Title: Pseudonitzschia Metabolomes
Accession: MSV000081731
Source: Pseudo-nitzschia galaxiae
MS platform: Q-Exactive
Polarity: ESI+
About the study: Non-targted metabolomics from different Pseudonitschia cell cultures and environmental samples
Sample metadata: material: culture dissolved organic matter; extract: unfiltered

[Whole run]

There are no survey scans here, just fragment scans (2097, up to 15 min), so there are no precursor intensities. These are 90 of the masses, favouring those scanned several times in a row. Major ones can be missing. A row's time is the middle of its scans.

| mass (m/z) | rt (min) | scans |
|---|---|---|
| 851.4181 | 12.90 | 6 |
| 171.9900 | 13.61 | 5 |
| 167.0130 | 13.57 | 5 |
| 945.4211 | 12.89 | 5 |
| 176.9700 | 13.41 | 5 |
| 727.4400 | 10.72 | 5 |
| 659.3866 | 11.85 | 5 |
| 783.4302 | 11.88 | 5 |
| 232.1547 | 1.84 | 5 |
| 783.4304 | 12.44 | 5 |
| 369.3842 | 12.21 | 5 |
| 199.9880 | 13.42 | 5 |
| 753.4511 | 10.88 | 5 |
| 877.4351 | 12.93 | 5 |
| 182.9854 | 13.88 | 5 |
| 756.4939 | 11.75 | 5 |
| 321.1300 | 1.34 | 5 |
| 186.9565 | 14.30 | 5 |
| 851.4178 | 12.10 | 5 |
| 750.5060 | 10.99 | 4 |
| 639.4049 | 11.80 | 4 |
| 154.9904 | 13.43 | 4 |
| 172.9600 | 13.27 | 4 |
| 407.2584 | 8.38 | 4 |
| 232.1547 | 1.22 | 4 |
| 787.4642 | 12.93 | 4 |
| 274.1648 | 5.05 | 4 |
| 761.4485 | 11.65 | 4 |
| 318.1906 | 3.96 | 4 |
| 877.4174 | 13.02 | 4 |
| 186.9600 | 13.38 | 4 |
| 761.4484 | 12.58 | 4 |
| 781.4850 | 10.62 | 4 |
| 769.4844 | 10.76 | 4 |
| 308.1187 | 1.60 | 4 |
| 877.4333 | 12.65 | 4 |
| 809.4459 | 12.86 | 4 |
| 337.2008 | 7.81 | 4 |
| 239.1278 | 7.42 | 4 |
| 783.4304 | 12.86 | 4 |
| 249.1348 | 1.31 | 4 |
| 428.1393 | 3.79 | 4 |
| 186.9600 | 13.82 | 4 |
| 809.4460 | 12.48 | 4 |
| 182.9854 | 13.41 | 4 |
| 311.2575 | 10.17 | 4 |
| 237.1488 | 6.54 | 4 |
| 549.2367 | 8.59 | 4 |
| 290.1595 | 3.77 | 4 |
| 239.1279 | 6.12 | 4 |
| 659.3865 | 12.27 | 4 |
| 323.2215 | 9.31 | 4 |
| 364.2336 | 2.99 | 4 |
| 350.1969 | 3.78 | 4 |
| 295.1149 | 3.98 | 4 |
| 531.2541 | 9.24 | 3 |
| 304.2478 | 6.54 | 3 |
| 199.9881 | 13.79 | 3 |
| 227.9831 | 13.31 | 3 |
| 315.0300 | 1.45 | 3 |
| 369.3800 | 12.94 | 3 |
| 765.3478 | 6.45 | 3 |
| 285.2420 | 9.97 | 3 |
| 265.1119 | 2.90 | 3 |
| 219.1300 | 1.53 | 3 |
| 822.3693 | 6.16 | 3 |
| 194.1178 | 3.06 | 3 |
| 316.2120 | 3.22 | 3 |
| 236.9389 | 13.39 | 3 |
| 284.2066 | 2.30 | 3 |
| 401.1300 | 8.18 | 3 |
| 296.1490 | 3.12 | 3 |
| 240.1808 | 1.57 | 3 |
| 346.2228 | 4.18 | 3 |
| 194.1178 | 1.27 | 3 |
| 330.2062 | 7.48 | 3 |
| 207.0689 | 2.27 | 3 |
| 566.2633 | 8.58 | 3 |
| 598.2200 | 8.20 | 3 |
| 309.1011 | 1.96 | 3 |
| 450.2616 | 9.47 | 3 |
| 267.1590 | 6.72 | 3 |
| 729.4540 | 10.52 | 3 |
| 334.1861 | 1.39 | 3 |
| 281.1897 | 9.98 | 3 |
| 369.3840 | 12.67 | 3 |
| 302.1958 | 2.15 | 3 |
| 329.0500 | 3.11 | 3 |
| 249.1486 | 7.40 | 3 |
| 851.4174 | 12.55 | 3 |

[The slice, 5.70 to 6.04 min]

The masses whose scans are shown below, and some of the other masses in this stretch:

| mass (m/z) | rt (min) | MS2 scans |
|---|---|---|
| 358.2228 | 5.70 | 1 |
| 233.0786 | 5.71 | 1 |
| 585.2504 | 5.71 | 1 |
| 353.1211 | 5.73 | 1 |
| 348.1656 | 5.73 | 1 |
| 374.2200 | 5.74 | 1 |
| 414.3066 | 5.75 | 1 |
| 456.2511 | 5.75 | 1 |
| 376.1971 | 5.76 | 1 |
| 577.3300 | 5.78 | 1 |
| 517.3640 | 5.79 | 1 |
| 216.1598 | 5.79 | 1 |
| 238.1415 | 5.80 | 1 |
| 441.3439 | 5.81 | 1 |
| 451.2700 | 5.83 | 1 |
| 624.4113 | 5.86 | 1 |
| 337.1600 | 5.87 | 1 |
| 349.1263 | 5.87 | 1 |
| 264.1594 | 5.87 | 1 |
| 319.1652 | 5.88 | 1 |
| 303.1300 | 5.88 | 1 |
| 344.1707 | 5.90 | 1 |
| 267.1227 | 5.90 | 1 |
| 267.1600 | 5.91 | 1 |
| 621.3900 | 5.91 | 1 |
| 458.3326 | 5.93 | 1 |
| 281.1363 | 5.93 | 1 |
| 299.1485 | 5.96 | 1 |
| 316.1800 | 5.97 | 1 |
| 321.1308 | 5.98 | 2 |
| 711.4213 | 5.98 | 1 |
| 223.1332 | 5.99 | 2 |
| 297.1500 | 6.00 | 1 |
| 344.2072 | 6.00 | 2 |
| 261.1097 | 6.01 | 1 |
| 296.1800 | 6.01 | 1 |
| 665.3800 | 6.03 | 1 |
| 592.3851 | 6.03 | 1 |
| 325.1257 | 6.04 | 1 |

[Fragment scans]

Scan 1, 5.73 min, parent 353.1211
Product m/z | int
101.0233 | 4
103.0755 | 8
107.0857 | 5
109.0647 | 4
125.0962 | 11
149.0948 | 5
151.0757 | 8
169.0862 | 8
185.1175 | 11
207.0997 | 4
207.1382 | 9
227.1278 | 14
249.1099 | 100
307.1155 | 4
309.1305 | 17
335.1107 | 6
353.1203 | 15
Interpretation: Precursor loses CO2 to 309.1305. Ion formula probably C15H22NaO8+.

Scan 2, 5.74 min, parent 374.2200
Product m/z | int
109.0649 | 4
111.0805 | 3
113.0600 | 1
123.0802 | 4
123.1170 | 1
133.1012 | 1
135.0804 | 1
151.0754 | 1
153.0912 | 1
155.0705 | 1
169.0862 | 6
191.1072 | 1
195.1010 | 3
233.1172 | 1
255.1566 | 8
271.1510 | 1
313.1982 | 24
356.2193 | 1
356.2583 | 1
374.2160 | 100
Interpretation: Low-mass fragments fit 169.0862 C9H13O3+, 153.0912 C9H13O2+, 123.0802 C8H11O+, 111.0805 C7H11O+, 109.0649 C7H9O+. Formula: undetermined. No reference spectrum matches.

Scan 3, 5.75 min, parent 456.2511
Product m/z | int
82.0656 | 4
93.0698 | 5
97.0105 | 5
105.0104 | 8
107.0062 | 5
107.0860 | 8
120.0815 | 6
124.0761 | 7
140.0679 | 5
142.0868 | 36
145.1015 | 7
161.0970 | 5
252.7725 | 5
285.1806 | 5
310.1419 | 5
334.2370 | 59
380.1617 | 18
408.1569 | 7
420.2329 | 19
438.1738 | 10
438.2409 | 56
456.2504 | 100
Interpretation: Precursor loses H2O to 438.2409. Ion formula probably C25H34N3O5+. A better scan would help confirm this.

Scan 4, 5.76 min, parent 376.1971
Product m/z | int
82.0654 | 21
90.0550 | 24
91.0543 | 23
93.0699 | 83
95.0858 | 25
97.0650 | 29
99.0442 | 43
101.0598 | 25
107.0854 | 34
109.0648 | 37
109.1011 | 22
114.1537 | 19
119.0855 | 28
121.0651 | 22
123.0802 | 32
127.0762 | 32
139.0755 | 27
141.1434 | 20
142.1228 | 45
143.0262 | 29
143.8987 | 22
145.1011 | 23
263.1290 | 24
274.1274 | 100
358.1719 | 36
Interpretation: Ion formula probably C17H30NO8+. The call may need more than this one scan.

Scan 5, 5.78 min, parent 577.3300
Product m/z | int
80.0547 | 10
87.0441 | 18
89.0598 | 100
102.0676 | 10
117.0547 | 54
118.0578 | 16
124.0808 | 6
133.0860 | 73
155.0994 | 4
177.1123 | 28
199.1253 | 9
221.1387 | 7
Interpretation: Low-mass fragments fit 133.0860 C6H13O3+, 117.0547 C5H9O3+, 89.0598 C4H9O2+, 87.0441 C4H7O2+. Commonly read as 133.0860 (polyethylene glycol unit), 89.0598 (polyethylene glycol unit), though other structures fit. Formula: undetermined. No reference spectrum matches.

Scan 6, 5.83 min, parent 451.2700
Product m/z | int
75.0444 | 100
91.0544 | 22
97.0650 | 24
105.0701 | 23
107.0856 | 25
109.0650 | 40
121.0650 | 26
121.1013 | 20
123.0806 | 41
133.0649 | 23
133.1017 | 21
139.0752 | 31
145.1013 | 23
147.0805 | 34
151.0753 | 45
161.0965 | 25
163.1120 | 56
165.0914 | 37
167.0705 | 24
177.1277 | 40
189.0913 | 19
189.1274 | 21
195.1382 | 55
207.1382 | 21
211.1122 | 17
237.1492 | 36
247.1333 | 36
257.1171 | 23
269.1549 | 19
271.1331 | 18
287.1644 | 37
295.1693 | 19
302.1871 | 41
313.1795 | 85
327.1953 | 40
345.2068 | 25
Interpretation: Low-mass fragments fit 165.0914 C10H13O2+, 163.1120 C11H15O+, 123.0806 C8H11O+, 109.0650 C7H9O+, 75.0444 C3H7O2+. Ranked ion formulas (unconfirmed): C25H39O7+ 0.50. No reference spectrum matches.

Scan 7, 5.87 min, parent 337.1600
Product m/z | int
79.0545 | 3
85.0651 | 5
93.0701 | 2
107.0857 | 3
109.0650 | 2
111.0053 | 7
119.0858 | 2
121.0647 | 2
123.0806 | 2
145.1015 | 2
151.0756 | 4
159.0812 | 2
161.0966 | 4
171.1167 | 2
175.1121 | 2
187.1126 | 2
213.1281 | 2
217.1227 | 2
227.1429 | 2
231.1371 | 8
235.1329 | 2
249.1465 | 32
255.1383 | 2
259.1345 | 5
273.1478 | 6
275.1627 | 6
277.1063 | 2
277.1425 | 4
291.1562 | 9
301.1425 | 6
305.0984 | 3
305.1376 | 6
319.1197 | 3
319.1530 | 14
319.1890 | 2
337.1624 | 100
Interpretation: Ion formula probably C16H26NaO6+.

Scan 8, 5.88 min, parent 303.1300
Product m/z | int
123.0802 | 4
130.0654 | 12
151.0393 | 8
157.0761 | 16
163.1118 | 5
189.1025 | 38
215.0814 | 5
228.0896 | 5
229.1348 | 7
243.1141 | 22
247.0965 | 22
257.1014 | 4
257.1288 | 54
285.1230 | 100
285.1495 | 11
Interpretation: Low-mass fragments fit 163.1118 C11H15O+, 130.0654 C9H8N+. Formula: undetermined. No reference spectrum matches.

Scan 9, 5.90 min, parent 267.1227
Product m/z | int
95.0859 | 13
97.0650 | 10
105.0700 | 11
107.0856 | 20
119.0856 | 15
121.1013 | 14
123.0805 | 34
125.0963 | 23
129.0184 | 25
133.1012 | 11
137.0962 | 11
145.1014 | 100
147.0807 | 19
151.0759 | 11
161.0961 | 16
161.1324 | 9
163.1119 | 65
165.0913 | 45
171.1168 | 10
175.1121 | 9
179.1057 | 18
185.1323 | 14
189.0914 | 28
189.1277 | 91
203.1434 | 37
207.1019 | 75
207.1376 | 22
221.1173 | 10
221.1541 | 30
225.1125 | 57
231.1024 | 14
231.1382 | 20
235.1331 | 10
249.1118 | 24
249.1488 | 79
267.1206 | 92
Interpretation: Precursor loses H2O to 249.1118, 2 H2O to 231.1024, C2H2O to 225.1125, C2H4O2 to 207.1019. Low-mass fragments fit 165.0913 C10H13O2+, 163.1119 C11H15O+, 145.1014 C11H13+, 129.0184 C5H5O4+, 123.0805 C8H11O+. Formula: undetermined. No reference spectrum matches.

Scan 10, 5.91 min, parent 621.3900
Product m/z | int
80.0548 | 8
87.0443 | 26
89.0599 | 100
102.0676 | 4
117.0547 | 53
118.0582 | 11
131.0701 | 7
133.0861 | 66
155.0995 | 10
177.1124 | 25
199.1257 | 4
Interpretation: Likely formula C27H54O14 ([M+NH4]+, ion C27H58NO14+). The selected precursor is its M+1 isotope peak.

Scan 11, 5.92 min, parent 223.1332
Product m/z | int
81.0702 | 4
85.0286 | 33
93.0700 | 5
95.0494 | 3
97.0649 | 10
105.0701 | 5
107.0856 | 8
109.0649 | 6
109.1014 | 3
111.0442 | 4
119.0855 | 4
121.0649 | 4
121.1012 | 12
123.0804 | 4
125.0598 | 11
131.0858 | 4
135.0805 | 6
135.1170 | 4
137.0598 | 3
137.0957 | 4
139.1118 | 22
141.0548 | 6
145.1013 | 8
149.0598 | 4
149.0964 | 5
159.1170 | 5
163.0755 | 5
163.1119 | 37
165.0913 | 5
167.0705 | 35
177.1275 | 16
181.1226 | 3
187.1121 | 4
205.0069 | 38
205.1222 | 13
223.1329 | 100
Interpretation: Precursor loses H2O to 205.1222, CH2O2 to 177.1275, C4H8 to 167.0705, C2H4O2 to 163.1119. Ion formula C13H19O3+; adduct and structure open.

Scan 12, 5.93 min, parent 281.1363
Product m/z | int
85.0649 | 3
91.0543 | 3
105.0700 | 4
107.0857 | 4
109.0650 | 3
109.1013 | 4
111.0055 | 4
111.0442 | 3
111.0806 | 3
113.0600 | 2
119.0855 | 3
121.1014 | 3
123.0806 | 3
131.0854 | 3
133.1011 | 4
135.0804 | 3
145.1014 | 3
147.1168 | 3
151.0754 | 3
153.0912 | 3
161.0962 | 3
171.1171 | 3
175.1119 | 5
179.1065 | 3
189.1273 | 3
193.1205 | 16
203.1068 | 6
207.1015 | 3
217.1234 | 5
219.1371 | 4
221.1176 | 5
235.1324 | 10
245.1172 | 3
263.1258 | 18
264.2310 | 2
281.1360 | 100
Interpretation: Precursor loses H2O to 263.1258. Likely formula C13H22O5 ([M+Na]+, ion C13H22NaO5+).

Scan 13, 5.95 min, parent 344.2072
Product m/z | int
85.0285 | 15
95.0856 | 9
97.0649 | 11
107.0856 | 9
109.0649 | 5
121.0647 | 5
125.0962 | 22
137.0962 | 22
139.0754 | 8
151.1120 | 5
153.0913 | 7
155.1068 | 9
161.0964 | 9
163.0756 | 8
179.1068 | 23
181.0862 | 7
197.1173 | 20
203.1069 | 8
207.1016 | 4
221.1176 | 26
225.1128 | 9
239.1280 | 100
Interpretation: Likely formula C17H26O6 ([M+NH4]+, ion C17H30NO6+).

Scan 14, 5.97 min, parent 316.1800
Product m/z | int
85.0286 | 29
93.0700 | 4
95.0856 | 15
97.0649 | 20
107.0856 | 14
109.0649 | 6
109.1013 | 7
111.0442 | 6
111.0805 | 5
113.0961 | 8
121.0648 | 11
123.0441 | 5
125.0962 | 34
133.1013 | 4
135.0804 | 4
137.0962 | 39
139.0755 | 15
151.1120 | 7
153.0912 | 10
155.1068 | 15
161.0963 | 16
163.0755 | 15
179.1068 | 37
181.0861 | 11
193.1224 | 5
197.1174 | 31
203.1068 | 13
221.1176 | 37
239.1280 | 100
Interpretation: Low-mass fragments fit 137.0962 C9H13O+, 125.0962 C8H13O+, 97.0649 C6H9O+, 95.0856 C7H11+, 85.0286 C4H5O2+. Formula: undetermined. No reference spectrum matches.

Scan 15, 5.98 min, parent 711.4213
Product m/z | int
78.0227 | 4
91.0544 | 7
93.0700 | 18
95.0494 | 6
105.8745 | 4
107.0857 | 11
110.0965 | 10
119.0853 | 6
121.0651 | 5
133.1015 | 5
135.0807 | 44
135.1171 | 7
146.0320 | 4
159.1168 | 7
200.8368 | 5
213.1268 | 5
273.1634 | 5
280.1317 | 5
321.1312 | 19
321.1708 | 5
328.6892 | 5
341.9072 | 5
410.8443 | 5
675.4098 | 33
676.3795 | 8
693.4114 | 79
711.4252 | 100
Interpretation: Precursor loses H2O to 693.4114. Ion formula probably C40H59N2O9+. Another ion of the same compound would help confirm this.

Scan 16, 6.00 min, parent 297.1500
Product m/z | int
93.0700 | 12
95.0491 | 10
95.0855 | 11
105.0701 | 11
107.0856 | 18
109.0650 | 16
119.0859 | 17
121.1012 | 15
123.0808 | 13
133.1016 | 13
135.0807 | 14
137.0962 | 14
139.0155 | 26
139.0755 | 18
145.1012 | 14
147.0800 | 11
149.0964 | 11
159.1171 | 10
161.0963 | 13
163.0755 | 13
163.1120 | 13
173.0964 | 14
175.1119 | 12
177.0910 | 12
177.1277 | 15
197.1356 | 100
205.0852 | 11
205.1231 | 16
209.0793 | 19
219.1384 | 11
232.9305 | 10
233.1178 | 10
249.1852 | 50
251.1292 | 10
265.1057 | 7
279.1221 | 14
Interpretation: Low-mass fragments fit 139.0755 C8H11O2+, 121.1012 C9H13+, 119.0859 C9H11+, 109.0650 C7H9O+, 107.0856 C8H11+. Formula: undetermined. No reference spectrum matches.

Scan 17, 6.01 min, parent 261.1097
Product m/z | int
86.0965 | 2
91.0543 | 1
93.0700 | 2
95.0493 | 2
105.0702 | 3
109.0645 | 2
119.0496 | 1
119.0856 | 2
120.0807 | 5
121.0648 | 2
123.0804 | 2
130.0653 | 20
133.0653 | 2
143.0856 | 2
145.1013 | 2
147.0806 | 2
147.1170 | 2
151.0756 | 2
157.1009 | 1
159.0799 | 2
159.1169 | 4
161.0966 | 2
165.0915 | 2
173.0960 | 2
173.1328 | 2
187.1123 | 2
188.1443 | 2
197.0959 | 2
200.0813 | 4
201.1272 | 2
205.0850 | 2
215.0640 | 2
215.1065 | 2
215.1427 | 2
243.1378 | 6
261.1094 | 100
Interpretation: Low-mass fragments fit 159.1169 C12H15+, 145.1013 C11H13+, 130.0653 C9H8N+, 120.0807 C8H10N+, 105.0702 C8H9+. Commonly read as 130.0653 (indole methylene), 120.0807 (phenylalanine immonium), though other structures fit. Formula: undetermined. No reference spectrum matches.

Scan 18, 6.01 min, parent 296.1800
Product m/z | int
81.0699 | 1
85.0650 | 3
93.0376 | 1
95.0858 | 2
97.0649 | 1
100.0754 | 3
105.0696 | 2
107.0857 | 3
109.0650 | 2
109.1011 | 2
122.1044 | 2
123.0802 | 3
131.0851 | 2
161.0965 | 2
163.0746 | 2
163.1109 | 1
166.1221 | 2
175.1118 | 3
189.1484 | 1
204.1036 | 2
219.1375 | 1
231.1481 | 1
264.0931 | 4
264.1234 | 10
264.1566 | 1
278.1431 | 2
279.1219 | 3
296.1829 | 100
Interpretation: Low-mass fragments fit 123.0802 C8H11O+, 109.1011 C8H13+, 107.0857 C8H11+, 100.0754 C5H10NO+, 85.0650 C5H9O+. Formula: undetermined. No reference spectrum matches.

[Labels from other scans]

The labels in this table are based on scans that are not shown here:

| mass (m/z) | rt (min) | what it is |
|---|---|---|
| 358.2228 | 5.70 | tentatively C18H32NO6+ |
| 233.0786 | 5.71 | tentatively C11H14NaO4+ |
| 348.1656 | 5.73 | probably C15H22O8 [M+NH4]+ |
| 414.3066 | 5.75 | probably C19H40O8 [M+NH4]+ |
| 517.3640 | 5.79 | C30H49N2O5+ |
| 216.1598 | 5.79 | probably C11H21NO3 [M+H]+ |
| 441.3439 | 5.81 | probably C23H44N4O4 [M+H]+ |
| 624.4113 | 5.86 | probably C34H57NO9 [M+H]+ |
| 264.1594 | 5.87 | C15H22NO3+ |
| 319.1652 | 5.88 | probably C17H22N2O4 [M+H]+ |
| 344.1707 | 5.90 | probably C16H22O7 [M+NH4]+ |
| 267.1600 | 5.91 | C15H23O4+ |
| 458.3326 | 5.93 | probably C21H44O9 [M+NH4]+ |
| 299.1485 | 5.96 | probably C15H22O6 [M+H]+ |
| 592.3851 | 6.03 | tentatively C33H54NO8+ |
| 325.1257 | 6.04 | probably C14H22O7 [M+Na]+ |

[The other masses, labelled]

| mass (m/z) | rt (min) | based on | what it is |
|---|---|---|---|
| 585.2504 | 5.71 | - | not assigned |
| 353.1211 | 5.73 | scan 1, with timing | probably [M+Na]+ of the molecule that gives 348.1656 (C15H22O8) |
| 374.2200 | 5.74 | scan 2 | not assigned |
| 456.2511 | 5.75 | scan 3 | tentatively C25H34N3O5+ |
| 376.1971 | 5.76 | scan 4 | tentatively C17H30NO8+ |
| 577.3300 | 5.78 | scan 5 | not assigned |
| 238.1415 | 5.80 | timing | probably [M+Na]+ of the molecule that gives 216.1598 (C11H21NO3) |
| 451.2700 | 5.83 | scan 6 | not assigned |
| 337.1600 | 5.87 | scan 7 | tentatively C16H26NaO6+ |
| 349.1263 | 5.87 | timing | probably [M+Na]+ of the molecule that gives 344.1707 (C16H22O7) |
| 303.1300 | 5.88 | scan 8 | not assigned |
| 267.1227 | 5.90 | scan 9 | not assigned |
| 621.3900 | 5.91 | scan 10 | perhaps an isotope peak of C27H58NO14+ |
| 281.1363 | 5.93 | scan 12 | probably C13H22O5 [M+Na]+ |
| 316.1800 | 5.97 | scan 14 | not assigned |
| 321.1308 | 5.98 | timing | probably [M+Na]+ of the molecule that gives 299.1485 (C15H22O6) |
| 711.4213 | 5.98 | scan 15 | tentatively C40H59N2O9+ |
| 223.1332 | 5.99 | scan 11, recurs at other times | C13H19O3+ (perhaps background, or a peak's tail) |
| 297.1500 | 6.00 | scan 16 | not assigned |
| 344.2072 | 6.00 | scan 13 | probably C17H26O6 [M+NH4]+ |
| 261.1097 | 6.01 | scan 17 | not assigned |
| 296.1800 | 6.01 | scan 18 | not assigned |
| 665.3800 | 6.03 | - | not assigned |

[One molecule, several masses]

- At 5.73 min, 2 masses probably come from one molecule, C15H22O8: 348.1656 [M+NH4]+ and 353.1211 [M+Na]+.
- At 5.79 min, 2 masses probably come from one molecule, C11H21NO3: 216.1598 [M+H]+ and 238.1415 [M+Na]+.
- At 5.90 min, 2 masses probably come from one molecule, C16H22O7: 344.1707 [M+NH4]+ and 349.1263 [M+Na]+.
- At 5.96 min, 2 masses probably come from one molecule, C15H22O6: 299.1485 [M+H]+ and 321.1308 [M+Na]+.